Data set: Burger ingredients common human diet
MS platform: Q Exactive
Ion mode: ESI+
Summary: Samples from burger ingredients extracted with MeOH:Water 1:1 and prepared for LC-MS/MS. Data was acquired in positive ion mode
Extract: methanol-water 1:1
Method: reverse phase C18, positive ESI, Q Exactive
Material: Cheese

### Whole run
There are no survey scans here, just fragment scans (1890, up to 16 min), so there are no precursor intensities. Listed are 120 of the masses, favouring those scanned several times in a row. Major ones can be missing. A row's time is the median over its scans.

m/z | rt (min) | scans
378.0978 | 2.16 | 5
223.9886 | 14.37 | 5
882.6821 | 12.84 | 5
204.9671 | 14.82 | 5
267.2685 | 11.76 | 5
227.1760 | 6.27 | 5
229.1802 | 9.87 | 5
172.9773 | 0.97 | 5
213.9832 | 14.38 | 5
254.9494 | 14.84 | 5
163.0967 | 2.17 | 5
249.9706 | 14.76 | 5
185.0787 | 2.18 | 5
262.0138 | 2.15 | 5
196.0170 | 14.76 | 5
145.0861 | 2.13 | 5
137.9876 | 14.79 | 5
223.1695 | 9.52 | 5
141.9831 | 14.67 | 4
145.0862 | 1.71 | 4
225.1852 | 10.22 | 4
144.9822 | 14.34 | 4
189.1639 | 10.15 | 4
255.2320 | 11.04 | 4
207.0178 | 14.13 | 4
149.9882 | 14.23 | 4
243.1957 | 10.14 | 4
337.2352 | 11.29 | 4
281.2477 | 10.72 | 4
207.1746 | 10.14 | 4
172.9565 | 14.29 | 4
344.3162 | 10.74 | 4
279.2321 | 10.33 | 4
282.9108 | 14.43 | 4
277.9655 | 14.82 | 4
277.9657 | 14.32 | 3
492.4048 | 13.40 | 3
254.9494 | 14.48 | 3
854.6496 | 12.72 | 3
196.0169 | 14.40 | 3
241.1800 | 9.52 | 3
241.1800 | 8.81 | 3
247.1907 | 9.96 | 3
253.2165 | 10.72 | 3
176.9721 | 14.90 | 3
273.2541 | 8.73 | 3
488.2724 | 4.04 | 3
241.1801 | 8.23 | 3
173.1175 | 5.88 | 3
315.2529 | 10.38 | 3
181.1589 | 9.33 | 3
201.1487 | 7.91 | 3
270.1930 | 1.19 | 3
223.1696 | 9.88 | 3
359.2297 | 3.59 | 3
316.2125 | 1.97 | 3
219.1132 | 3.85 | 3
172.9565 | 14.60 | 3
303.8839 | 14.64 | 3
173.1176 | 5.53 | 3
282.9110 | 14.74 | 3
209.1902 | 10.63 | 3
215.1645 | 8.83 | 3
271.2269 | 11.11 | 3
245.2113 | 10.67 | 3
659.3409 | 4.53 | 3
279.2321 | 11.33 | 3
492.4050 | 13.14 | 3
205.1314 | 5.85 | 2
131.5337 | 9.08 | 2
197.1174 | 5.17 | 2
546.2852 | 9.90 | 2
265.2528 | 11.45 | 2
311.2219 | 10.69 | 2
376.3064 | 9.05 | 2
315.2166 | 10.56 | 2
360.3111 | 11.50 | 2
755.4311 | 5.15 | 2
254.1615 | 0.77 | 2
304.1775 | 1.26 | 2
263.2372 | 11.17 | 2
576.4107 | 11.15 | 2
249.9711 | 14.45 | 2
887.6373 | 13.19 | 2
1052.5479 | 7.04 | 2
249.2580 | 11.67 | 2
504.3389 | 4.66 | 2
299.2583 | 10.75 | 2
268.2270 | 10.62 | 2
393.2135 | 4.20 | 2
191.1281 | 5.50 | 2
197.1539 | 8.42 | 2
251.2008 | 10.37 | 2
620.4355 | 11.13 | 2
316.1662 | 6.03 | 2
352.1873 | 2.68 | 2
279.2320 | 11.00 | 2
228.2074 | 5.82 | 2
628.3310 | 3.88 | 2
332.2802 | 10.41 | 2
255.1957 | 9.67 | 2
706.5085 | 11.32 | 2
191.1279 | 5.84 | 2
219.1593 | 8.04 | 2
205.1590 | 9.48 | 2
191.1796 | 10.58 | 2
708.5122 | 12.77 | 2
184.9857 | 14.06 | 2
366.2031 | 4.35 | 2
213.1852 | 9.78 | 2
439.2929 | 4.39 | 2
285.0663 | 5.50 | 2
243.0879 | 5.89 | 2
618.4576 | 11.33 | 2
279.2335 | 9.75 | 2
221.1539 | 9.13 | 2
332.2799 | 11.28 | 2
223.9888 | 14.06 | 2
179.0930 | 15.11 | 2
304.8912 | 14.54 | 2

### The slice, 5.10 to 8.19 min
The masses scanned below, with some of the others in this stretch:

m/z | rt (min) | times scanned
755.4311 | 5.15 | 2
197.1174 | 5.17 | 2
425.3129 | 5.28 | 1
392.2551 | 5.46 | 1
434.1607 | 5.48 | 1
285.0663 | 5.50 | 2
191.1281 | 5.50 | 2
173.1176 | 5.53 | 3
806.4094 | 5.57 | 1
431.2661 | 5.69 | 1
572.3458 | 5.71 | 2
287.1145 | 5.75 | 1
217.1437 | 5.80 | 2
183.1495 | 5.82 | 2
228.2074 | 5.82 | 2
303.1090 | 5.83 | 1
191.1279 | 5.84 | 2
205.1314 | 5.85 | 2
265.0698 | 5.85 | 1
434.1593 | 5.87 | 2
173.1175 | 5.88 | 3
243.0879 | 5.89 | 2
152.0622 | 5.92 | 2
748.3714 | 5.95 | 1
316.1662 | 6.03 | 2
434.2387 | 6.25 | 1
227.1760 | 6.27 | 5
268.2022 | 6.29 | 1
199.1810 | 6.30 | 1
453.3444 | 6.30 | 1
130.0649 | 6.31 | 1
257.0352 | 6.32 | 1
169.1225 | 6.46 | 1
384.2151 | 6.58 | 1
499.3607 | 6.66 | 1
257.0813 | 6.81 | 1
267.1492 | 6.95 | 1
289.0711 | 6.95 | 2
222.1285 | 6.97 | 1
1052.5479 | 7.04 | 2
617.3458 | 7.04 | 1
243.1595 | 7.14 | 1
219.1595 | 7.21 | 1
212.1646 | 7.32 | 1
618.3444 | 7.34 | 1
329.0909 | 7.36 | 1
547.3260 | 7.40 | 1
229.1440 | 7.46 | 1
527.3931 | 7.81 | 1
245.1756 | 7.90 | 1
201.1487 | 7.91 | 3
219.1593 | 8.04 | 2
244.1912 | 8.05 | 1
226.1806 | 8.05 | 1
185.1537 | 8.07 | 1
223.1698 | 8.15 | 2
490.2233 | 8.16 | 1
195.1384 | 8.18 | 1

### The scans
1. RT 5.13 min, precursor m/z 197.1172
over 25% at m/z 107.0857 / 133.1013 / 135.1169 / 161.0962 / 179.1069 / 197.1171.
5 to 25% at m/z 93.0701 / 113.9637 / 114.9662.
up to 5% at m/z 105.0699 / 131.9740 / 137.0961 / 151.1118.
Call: Putatively Loliolide (C11H16O3, [M+H]+): CC1(C)CC(O)CC2(C)OC(=O)C=C12. Compound class: Organoheterocyclic compounds > Benzofurans.
Annotated peaks:
- 197.1171: C11H17O3+ (precursor)
- 179.1069: C11H15O2+ loss of H2O
- 161.0962: C11H13O+ loss of 2 H2O
- 151.1118: C10H15O+ loss of CH2O2
- 137.0961: C9H13O+ loss of C2H4O2
- 135.1169: C10H15+ loss of CH2O3
- 133.1013: C10H13+ loss of CH2O2 + H2O
- 107.0857: C8H11+ loss of C3H6O3
- 105.0699: C8H9+ loss of C3H8O3
- 93.0701: C7H9+ loss of C4H8O3

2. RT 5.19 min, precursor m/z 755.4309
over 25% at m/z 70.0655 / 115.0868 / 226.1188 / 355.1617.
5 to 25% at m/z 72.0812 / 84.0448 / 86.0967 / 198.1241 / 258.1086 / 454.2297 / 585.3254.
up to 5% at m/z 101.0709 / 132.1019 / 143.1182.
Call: Ion C34H59N8O11+, likely [M+H]+ of C34H58N8O11; structure open. (p = 0.97).
Annotated peaks:
- 585.3254: C26H45N6O9+ loss of C8H14N2O2
- 258.1086: C10H16N3O5+
- 226.1188: C10H16N3O3+
- 198.1241: C9H16N3O2+
- 143.1182: C7H15N2O+
- 132.1019: C6H14NO2+
- 115.0868: C5H11N2O+
- 101.0709: C4H9N2O+
- 86.0967: C5H12N+
- 84.0448: C4H6NO+
- 72.0812: C4H10N+
- 70.0655: C4H8N+

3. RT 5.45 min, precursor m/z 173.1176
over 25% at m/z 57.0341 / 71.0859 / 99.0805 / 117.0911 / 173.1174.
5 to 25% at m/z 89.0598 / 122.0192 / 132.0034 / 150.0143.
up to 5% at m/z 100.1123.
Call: Ion formula C9H17O3+; adduct and structure open. (p = 1.00).
Ranked candidates:
- [(2R)-2,3-dihydroxypropyl] hexanoate, CCCCCC(=O)OCC(O)CO as [M+H-H2O]+, p=0.28
- oxiran-2-ylmethyl hexanoate, CCCCCC(=O)OCC1CO1 as [M+H]+, p=0.07
- none of these, p=0.65
Annotated peaks:
- 173.1174: C9H17O3+ (precursor)
- 117.0911: C6H13O2+ loss of C3H4O
- 99.0805: C6H11O+ loss of C3H6O2
- 89.0598: C4H9O2+ loss of C5H8O
- 71.0859: C5H11+ loss of C4H6O3
- 57.0341: C3H5O+ loss of C6H12O2

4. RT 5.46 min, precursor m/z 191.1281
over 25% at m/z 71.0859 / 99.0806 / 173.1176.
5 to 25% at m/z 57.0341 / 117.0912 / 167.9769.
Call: Ion C9H19O4+, likely [M+H]+ of C9H18O4; structure open. (p = 0.99).
Ranked candidates for C9H18O4 [M+H]+:
- [(2R)-2,3-dihydroxypropyl] hexanoate, CCCCCC(=O)OCC(O)CO, p=0.49
- none of these, p=0.51
Annotated peaks:
- 173.1176: C9H17O3+ loss of H2O
- 117.0912: C6H13O2+ loss of C3H6O2
- 99.0806: C6H11O+ loss of C3H8O3
- 71.0859: C5H11+ loss of C4H8O4
- 57.0341: C3H5O+ loss of C6H14O3

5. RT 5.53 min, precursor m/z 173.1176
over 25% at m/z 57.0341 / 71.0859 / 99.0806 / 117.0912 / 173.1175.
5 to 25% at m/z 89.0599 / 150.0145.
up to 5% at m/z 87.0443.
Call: Elutes with scan 4, and the two masses fit one molecule, C9H18O4, as [M+H]+ there and [M+H-H2O]+ here. So this ion is probably C9H17O3+.
Ranked candidates:
- [(2R)-2,3-dihydroxypropyl] hexanoate, CCCCCC(=O)OCC(O)CO as [M+H-H2O]+, p=0.28
- oxiran-2-ylmethyl hexanoate, CCCCCC(=O)OCC1CO1 as [M+H]+, p=0.07
- none of these, p=0.65
Annotated peaks:
- 173.1175: C9H17O3+ (precursor)
- 117.0912: C6H13O2+ loss of C3H4O
- 99.0806: C6H11O+ loss of C3H6O2
- 89.0599: C4H9O2+ loss of C5H8O
- 87.0443: C4H7O2+ loss of C5H10O
- 71.0859: C5H11+ loss of C4H6O3
- 57.0341: C3H5O+ loss of C6H12O2

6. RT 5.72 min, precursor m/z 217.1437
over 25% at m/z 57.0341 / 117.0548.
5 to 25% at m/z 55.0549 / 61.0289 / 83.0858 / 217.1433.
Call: Ion C11H21O4+, likely [M+H]+ of C11H20O4; structure open. (p = 0.96).
Annotated peaks:
- 217.1433: C11H21O4+ (precursor)
- 117.0548: C5H9O3+ loss of C6H12O
- 83.0858: C6H11+ loss of C5H10O4
- 61.0289: C2H5O2+ loss of C9H16O2
- 57.0341: C3H5O+ loss of C8H16O3
- 55.0549: C4H7+ loss of C7H14O4

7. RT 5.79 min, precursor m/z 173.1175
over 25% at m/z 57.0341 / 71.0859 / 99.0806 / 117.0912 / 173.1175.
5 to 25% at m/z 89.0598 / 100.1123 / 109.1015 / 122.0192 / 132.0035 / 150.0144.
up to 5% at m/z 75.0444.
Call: Ion formula C9H17O3+; adduct and structure open. (p = 1.00).
Ranked candidates:
- [(2R)-2,3-dihydroxypropyl] hexanoate, CCCCCC(=O)OCC(O)CO as [M+H-H2O]+, p=0.28
- oxiran-2-ylmethyl hexanoate, CCCCCC(=O)OCC1CO1 as [M+H]+, p=0.07
- none of these, p=0.65
Annotated peaks:
- 173.1175: C9H17O3+ (precursor)
- 117.0912: C6H13O2+ loss of C3H4O
- 109.1015: C8H13+ loss of CH2O2 + H2O
- 99.0806: C6H11O+ loss of C3H6O2
- 89.0598: C4H9O2+ loss of C5H8O
- 75.0444: C3H7O2+ loss of C6H10O
- 71.0859: C5H11+ loss of C4H6O3
- 57.0341: C3H5O+ loss of C6H12O2

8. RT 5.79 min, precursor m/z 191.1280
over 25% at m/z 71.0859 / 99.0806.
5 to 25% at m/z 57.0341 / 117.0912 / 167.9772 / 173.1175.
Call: Ion C9H19O4+, likely [M+H]+ of C9H18O4; structure open. (p = 0.99).
Ranked candidates for C9H18O4 [M+H]+:
- [(2R)-2,3-dihydroxypropyl] hexanoate, CCCCCC(=O)OCC(O)CO, p=0.49
- none of these, p=0.51
Annotated peaks:
- 173.1175: C9H17O3+ loss of H2O
- 117.0912: C6H13O2+ loss of C3H6O2
- 99.0806: C6H11O+ loss of C3H8O3
- 71.0859: C5H11+ loss of C4H8O4
- 57.0341: C3H5O+ loss of C6H14O3

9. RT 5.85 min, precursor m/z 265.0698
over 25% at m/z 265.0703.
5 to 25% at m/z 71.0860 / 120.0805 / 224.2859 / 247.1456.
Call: Ion formula C12H10N4NaO2+; adduct and structure open. This ion alone may not settle the call.

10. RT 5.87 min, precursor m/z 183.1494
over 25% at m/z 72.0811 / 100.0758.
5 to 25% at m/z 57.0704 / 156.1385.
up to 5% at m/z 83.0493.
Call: Ion formula C10H19N2O+; adduct and structure open. (p = 1.00).
Annotated peaks:
- 156.1385: C9H18NO+ loss of HCN
- 100.0758: C5H10NO+ loss of C5H9N
- 83.0493: C5H7O+ loss of C5H12N2
- 72.0811: C4H10N+ loss of C6H9NO
- 57.0704: C4H9+ loss of C6H10N2O

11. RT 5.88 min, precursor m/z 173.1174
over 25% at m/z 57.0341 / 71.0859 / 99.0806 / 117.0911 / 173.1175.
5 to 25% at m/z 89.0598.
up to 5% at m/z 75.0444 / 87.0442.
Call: Comes out with scan 8, and together they fit one molecule, C9H18O4, as [M+H]+ there and [M+H-H2O]+ here. So this ion is probably C9H17O3+.
Annotated peaks:
- 173.1175: C9H17O3+ (precursor)
- 117.0911: C6H13O2+ loss of C3H4O
- 99.0806: C6H11O+ loss of C3H6O2
- 89.0598: C4H9O2+ loss of C5H8O
- 87.0442: C4H7O2+ loss of C5H10O
- 75.0444: C3H7O2+ loss of C6H10O
- 71.0859: C5H11+ loss of C4H6O3
- 57.0341: C3H5O+ loss of C6H12O2

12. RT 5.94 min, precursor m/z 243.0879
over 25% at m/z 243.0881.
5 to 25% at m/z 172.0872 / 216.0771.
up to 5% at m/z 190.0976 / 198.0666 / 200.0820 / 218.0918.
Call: [M+H]+ of lumichrome (C12H10N4O2); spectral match. Cc1cc2nc3[nH]c(=O)[nH]c(=O)c3nc2cc1C. Class: Organoheterocyclic compounds > Pteridines and derivatives.
Annotated peaks:
- 243.0881: C12H11N4O2+ (precursor)
- 216.0771: C11H10N3O2+ loss of HCN
- 200.0820: C11H10N3O+ loss of HNCO
- 198.0666: C11H8N3O+ loss of CH3NO
- 172.0872: C10H10N3+ loss of C2HNO2

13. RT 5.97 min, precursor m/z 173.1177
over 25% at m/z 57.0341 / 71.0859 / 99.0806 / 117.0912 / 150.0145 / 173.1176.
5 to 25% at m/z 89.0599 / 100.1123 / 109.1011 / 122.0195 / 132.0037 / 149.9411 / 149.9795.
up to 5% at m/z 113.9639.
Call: Comes out with scan 8, and the two masses fit one molecule, C9H18O4, as [M+H]+ there and [M+H-H2O]+ here. So this ion is probably C9H17O3+.
Ranked candidates:
- [(2R)-2,3-dihydroxypropyl] hexanoate, CCCCCC(=O)OCC(O)CO as [M+H-H2O]+, p=0.28
- oxiran-2-ylmethyl hexanoate, CCCCCC(=O)OCC1CO1 as [M+H]+, p=0.07
- none of these, p=0.65
Annotated peaks:
- 173.1176: C9H17O3+ (precursor)
- 117.0912: C6H13O2+ loss of C3H4O
- 109.1011: C8H13+ loss of CH2O2 + H2O
- 99.0806: C6H11O+ loss of C3H6O2
- 89.0599: C4H9O2+ loss of C5H8O
- 71.0859: C5H11+ loss of C4H6O3
- 57.0341: C3H5O+ loss of C6H12O2

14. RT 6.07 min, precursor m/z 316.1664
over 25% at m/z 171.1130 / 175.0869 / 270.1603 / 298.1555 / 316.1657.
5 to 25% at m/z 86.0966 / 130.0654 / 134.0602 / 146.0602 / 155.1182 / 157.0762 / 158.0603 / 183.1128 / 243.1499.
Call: [M+H]+ of C17H21N3O3; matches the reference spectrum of CC(C)CC1NC(=O)C2CC3(O)c4ccccc4NC3N2C1=O. A positional isomer or stereoisomer could give the same spectrum. (Organoheterocyclic compounds / Indoles and derivatives).
Annotated peaks:
- 316.1657: C17H22N3O3+ (precursor)
- 298.1555: C17H20N3O2+ loss of H2O
- 270.1603: C16H20N3O+ loss of CH2O2
- 243.1499: C15H19N2O+ loss of C2H3NO2
- 183.1128: C9H15N2O2+ loss of C8H7NO
- 175.0869: C10H11N2O+ loss of C7H11NO2
- 171.1130: C8H15N2O2+ loss of C9H7NO
- 158.0603: C10H8NO+ loss of C7H14N2O2
- 157.0762: C10H9N2+ loss of C7H13NO3
- 155.1182: C8H15N2O+ loss of C9H7NO2
- 146.0602: C9H8NO+ loss of C8H14N2O2
- 134.0602: C8H8NO+ loss of C9H14N2O2
- 130.0654: C9H8N+ loss of C8H14N2O3
- 86.0966: C5H12N+

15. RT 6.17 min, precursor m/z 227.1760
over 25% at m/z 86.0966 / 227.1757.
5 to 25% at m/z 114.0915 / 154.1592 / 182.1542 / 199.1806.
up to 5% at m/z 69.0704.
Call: Ion formula C12H23N2O2+; adduct and structure open. (p = 1.00). Likely class: Carboxylic acids and derivatives.
Annotated peaks:
- 227.1757: C12H23N2O2+ (precursor)
- 199.1806: C11H23N2O+ loss of CO
- 182.1542: C11H20NO+ loss of CH3NO
- 154.1592: C10H20N+ loss of C2H3NO2
- 114.0915: C6H12NO+ loss of C6H11NO
- 86.0966: C5H12N+ loss of C7H11NO2
- 69.0704: C5H9+ loss of C7H14N2O2

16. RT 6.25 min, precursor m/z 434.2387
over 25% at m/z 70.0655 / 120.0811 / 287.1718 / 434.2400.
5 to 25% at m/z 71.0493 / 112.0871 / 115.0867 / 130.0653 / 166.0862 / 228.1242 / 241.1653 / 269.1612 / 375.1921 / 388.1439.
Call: Fragments with one fitting formula: 130.0653 C9H8N+, 120.0811 C8H10N+, 115.0867 C5H11N2O+, 112.0871 C5H10N3+, 71.0493 C4H7O+, 70.0655 C4H8N+. Often a marker: 120.0811 (phenylalanine immonium), 70.0655 (proline immonium); isomers are possible. No confident formula. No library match.

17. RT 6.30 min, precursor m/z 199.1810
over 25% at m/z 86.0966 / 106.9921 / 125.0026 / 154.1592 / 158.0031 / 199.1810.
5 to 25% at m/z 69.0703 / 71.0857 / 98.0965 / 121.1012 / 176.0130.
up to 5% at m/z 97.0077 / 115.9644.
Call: Tentative composition C11H23N2O+. May be an in-source fragment. (p = 0.76).
Annotated peaks:
- 199.1810: C11H23N2O+ (precursor)
- 154.1592: C10H20N+ loss of CH3NO
- 121.1012: C9H13+
- 98.0965: C6H12N+ loss of C5H11NO
- 86.0966: C5H12N+ loss of C6H11NO
- 71.0857: C5H11+ loss of C6H12N2O
- 69.0703: C5H9+ loss of C6H14N2O

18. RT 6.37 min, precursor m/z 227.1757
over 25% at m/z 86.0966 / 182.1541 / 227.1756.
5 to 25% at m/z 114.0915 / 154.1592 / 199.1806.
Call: Ion formula C12H23N2O2+; adduct and structure open. (p = 1.00). Likely class: Carboxylic acids and derivatives.
Annotated peaks:
- 227.1756: C12H23N2O2+ (precursor)
- 199.1806: C11H23N2O+ loss of CO
- 182.1541: C11H20NO+ loss of CH3NO
- 154.1592: C10H20N+ loss of C2H3NO2
- 114.0915: C6H12NO+ loss of C6H11NO
- 86.0966: C5H12N+ loss of C7H11NO2

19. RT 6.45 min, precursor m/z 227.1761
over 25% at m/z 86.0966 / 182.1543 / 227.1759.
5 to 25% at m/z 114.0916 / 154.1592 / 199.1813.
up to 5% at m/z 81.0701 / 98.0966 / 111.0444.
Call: Ion C12H23N2O2+, likely [M+H]+ of C12H22N2O2; structure open. (p = 0.96). Likely class: Carboxylic acids and derivatives.
Ranked candidates for C12H22N2O2 [M+H]+:
- Cyclo(L-leucyl-leucyl), CC(C)CC1NC(=O)C(CC(C)C)NC1=O, p=0.51
- Cyclo-(Leu-Ile), CCC(C)C1N=C(O)C(CC(C)C)N=C1O, p=0.04
- none of these, p=0.45
Annotated peaks:
- 227.1759: C12H23N2O2+ (precursor)
- 199.1813: C11H23N2O+ loss of CO
- 182.1543: C11H20NO+ loss of CH3NO
- 154.1592: C10H20N+ loss of C2H3NO2
- 114.0916: C6H12NO+ loss of C6H11NO
- 111.0444: C6H7O2+ loss of C6H16N2
- 98.0966: C6H12N+ loss of C6H11NO2
- 86.0966: C5H12N+ loss of C7H11NO2
- 81.0701: C6H9+ loss of C6H14N2O2

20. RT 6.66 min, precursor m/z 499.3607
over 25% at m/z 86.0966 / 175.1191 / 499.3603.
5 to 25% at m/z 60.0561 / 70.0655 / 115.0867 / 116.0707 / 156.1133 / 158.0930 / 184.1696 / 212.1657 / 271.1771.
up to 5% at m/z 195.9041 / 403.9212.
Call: Fragments with one fitting formula: 158.0930 C6H12N3O2+, 156.1133 C7H14N3O+, 116.0707 C5H10NO2+, 115.0867 C5H11N2O+, 86.0966 C5H12N+, 70.0655 C4H8N+. Often a marker: 86.0966 (leucine or isoleucine immonium); isomers are possible. Ranked ion formulas (unconfirmed): C24H47N6O5+ 0.11. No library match.

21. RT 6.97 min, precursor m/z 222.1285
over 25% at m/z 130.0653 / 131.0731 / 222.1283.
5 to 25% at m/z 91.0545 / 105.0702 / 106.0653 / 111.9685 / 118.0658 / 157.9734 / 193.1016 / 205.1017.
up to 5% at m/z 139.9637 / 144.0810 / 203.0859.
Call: Neutral losses: NH3 to 205.1017. Ranked ion formulas (unconfirmed): C16H16N+ 0.79. Top candidate: [M+H]+ of C16H15N. If C16H16N+: assigned product ions: 205.1017 C16H13+, 193.1016 C15H13+, 144.0810 C10H10N+, 130.0653 C9H8N+, 118.0658 C8H8N+, 106.0653 C7H8N+, 105.0702 C8H9+, 91.0545 C7H7+. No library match.

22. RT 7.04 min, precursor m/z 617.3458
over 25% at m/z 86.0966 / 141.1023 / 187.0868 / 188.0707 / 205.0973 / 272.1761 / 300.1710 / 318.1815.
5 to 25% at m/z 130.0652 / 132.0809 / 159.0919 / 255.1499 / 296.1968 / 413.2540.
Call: Ion C34H45N6O5+, likely [M+H]+ of C34H44N6O5; structure open. (p = 1.00). Likely class: Polypeptides.
Ranked candidates for C34H44N6O5 [M+H]+:
- CCC(C)C(NC(=O)C(CC(C)C)NC(=O)C(N)Cc1c[nH]c2ccccc12)C(=O)NC(Cc1c[nH]c2ccccc12)C(=O)O, p=0.08
- CC(C)CC(N)C(=O)NC(Cc1c[nH]c2ccccc12)C(=O)NC(CC(C)C)C(=O)NC(Cc1c[nH]c2ccccc12)C(=O)O (in silico), p=0.04
- none of these, p=0.88
Annotated peaks:
- 413.2540: C23H33N4O3+
- 318.1815: C17H24N3O3+
- 300.1710: C17H22N3O2+
- 296.1968: C15H26N3O3+
- 272.1761: C16H22N3O+
- 255.1499: C16H19N2O+
- 205.0973: C11H13N2O2+
- 188.0707: C11H10NO2+
- 187.0868: C11H11N2O+
- 159.0919: C10H11N2+
- 141.1023: C7H13N2O+
- 132.0809: C9H10N+
- 130.0652: C9H8N+
- 86.0966: C5H12N+

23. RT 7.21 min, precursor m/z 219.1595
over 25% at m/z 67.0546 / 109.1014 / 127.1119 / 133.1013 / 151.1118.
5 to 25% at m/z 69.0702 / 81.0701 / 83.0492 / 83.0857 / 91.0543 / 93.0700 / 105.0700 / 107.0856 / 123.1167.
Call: Ion C11H23O4+, likely [M+H]+ of C11H22O4; structure open. (p = 0.97).
Annotated peaks:
- 151.1118: C10H15O+
- 133.1013: C10H13+
- 127.1119: C8H15O+ loss of C3H8O3
- 123.1167: C9H15+
- 109.1014: C8H13+
- 107.0856: C8H11+
- 105.0700: C8H9+
- 93.0700: C7H9+
- 91.0543: C7H7+
- 83.0857: C6H11+ loss of C5H12O4
- 83.0492: C5H7O+
- 81.0701: C6H9+
- 69.0702: C5H9+ loss of C6H14O4
- 67.0546: C5H7+

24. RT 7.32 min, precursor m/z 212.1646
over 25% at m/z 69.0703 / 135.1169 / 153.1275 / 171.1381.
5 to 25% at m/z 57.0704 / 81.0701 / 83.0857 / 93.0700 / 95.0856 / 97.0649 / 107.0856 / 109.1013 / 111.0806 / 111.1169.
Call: Tentative composition C12H22NO2+. (p = 0.73).
Annotated peaks:
- 171.1381: C10H19O2+ loss of C2H3N
- 153.1275: C10H17O+ loss of C2H5NO
- 135.1169: C10H15+ loss of C2H7NO2
- 111.1169: C8H15+ loss of C4H7NO2
- 111.0806: C7H11O+ loss of C5H11NO
- 109.1013: C8H13+ loss of C4H9NO2
- 107.0856: C8H11+ loss of C4H11NO2
- 97.0649: C6H9O+ loss of C6H13NO
- 95.0856: C7H11+ loss of C5H11NO2
- 93.0700: C7H9+ loss of C5H13NO2
- 83.0857: C6H11+ loss of C6H11NO2
- 81.0701: C6H9+ loss of C6H13NO2
- 69.0703: C5H9+ loss of C7H13NO2
- 57.0704: C4H9+ loss of C8H13NO2

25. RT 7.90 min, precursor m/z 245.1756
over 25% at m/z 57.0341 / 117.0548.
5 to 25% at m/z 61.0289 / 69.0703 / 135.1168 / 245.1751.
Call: Ion C13H25O4+, likely [M+H]+ of C13H24O4; structure open. (p = 0.89).
Annotated peaks:
- 245.1751: C13H25O4+ (precursor)
- 135.1168: C10H15+
- 117.0548: C5H9O3+ loss of C8H16O
- 69.0703: C5H9+ loss of C8H16O4
- 61.0289: C2H5O2+ loss of C11H20O2
- 57.0341: C3H5O+ loss of C10H20O3

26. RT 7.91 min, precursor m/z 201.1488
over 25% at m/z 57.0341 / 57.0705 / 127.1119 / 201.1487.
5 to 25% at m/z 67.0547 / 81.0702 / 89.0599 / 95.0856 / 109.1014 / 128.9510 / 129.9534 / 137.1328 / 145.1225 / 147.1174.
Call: Ion formula C11H21O3+; adduct and structure open. (p = 1.00).
Annotated peaks:
- 201.1487: C11H21O3+ (precursor)
- 147.1174: C11H15+ loss of 3 H2O
- 145.1225: C8H17O2+ loss of C3H4O
- 137.1328: C10H17+ loss of CH2O2 + H2O
- 127.1119: C8H15O+ loss of C3H6O2
- 109.1014: C8H13+ loss of C3H8O3
- 95.0856: C7H11+ loss of C4H10O3
- 81.0702: C6H9+ loss of C5H12O3
- 67.0547: C5H7+ loss of C6H14O3
- 57.0705: C4H9+ loss of C7H12O3
- 57.0341: C3H5O+ loss of C8H16O2

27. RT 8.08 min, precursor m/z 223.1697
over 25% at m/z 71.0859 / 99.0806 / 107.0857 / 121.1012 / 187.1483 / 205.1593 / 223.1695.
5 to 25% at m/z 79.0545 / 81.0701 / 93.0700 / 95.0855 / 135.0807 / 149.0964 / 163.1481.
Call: Ion formula C14H23O2+; adduct and structure open. (p = 0.99).
Annotated peaks:
- 223.1695: C14H23O2+ (precursor)
- 205.1593: C14H21O+ loss of H2O
- 187.1483: C14H19+ loss of 2 H2O
- 163.1481: C12H19+ loss of C2H4O2
- 149.0964: C10H13O+ loss of C4H10O
- 135.0807: C9H11O+ loss of C5H12O
- 121.1012: C9H13+ loss of C5H10O2
- 107.0857: C8H11+ loss of C6H12O2
- 99.0806: C6H11O+ loss of C8H12O
- 95.0855: C7H11+ loss of C7H12O2
- 93.0700: C7H9+ loss of C7H14O2
- 81.0701: C6H9+ loss of C8H14O2
- 79.0545: C6H7+ loss of C8H16O2
- 71.0859: C5H11+ loss of C9H12O2

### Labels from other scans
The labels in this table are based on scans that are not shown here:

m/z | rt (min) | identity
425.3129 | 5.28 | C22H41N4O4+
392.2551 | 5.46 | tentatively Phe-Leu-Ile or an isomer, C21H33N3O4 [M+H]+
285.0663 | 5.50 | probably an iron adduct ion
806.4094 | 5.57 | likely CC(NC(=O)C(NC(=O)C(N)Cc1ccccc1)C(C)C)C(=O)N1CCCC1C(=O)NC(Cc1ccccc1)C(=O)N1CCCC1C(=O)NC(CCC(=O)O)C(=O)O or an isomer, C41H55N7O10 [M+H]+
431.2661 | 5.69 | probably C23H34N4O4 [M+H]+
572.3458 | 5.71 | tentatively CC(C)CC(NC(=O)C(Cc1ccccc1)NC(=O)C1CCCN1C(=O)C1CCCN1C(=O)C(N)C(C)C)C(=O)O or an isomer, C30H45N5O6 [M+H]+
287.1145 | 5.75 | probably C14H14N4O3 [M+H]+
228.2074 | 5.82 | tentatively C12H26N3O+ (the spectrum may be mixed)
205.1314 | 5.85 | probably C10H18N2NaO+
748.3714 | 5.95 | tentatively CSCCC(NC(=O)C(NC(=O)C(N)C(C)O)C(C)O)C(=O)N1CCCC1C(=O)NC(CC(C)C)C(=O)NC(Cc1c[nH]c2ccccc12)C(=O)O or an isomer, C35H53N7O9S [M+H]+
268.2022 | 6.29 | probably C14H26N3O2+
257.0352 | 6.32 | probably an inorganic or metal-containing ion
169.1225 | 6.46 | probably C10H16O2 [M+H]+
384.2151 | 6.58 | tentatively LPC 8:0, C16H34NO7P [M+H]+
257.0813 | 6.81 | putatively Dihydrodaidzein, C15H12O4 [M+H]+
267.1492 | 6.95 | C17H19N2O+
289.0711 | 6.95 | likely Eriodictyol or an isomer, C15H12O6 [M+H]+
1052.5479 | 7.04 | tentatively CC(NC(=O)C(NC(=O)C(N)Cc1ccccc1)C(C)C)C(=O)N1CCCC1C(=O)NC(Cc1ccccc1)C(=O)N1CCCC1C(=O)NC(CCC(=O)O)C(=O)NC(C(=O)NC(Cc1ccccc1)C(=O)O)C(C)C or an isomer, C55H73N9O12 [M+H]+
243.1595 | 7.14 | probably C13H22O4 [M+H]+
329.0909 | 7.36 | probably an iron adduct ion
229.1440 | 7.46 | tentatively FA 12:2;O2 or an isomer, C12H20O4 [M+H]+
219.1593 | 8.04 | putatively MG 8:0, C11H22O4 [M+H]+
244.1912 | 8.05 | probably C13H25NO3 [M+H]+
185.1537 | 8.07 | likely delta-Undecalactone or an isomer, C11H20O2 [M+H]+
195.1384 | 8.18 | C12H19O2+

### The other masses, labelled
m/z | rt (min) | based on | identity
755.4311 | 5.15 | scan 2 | probably C34H58N8O11 [M+H]+
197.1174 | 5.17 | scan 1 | putatively Loliolide, C11H16O3 [M+H]+
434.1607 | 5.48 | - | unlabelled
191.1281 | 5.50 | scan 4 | probably C9H18O4 [M+H]+
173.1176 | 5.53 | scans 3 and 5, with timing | probably [M+H-H2O]+ of the molecule that gives 191.1281 (C9H18O4)
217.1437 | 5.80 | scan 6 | probably C11H20O4 [M+H]+
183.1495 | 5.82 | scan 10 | C10H19N2O+
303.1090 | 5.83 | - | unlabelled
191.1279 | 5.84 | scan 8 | probably C9H18O4 [M+H]+
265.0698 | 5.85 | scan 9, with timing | probably [M+Na]+ of the molecule that gives 243.0879 (putatively lumichrome)
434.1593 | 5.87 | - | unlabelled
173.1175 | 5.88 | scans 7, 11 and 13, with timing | probably [M+H-H2O]+ of the molecule that gives 191.1279 (C9H18O4)
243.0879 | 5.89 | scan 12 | putatively lumichrome, C12H10N4O2 [M+H]+
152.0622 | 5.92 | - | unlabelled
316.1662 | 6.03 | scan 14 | putatively CC(C)CC1NC(=O)C2CC3(O)c4ccccc4NC3N2C1=O or an isomer, C17H21N3O3 [M+H]+
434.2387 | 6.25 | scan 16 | unlabelled
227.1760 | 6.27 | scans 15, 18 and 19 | probably C12H22N2O2 [M+H]+
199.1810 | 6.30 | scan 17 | tentatively C11H23N2O+
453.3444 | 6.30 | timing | probably [2M+H]+ of the molecule that gives 227.1760 (C12H22N2O2)
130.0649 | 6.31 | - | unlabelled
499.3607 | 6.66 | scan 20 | unlabelled
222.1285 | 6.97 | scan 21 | unlabelled
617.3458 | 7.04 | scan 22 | probably C34H44N6O5 [M+H]+
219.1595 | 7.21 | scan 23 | probably C11H22O4 [M+H]+
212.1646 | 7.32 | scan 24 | tentatively C12H22NO2+
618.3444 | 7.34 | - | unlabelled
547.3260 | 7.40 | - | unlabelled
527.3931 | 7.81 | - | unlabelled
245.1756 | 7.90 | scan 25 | probably C13H24O4 [M+H]+
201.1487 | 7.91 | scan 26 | C11H21O3+
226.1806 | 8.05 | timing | probably [M+H-H2O]+ of the molecule that gives 244.1912 (C13H25NO3)
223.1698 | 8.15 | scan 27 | C14H23O2+
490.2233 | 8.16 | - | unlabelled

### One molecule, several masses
- At 5.50 min, 2 masses probably come from one molecule, C9H18O4: 191.1281 [M+H]+ and 173.1176 [M+H-H2O]+.
- At 5.84 min, 2 masses probably come from one molecule, C9H18O4: 191.1279 [M+H]+ and 173.1175 [M+H-H2O]+.
- At 5.89 min, 2 masses probably come from one molecule, putatively lumichrome (C12H10N4O2): 243.0879 [M+H]+ and 265.0698 [M+Na]+.
- At 6.27 min, 2 masses probably come from one molecule, C12H22N2O2: 227.1760 [M+H]+ and 453.3444 [2M+H]+.
- At 8.05 min, 2 masses probably come from one molecule, C13H25NO3: 244.1912 [M+H]+ and 226.1806 [M+H-H2O]+.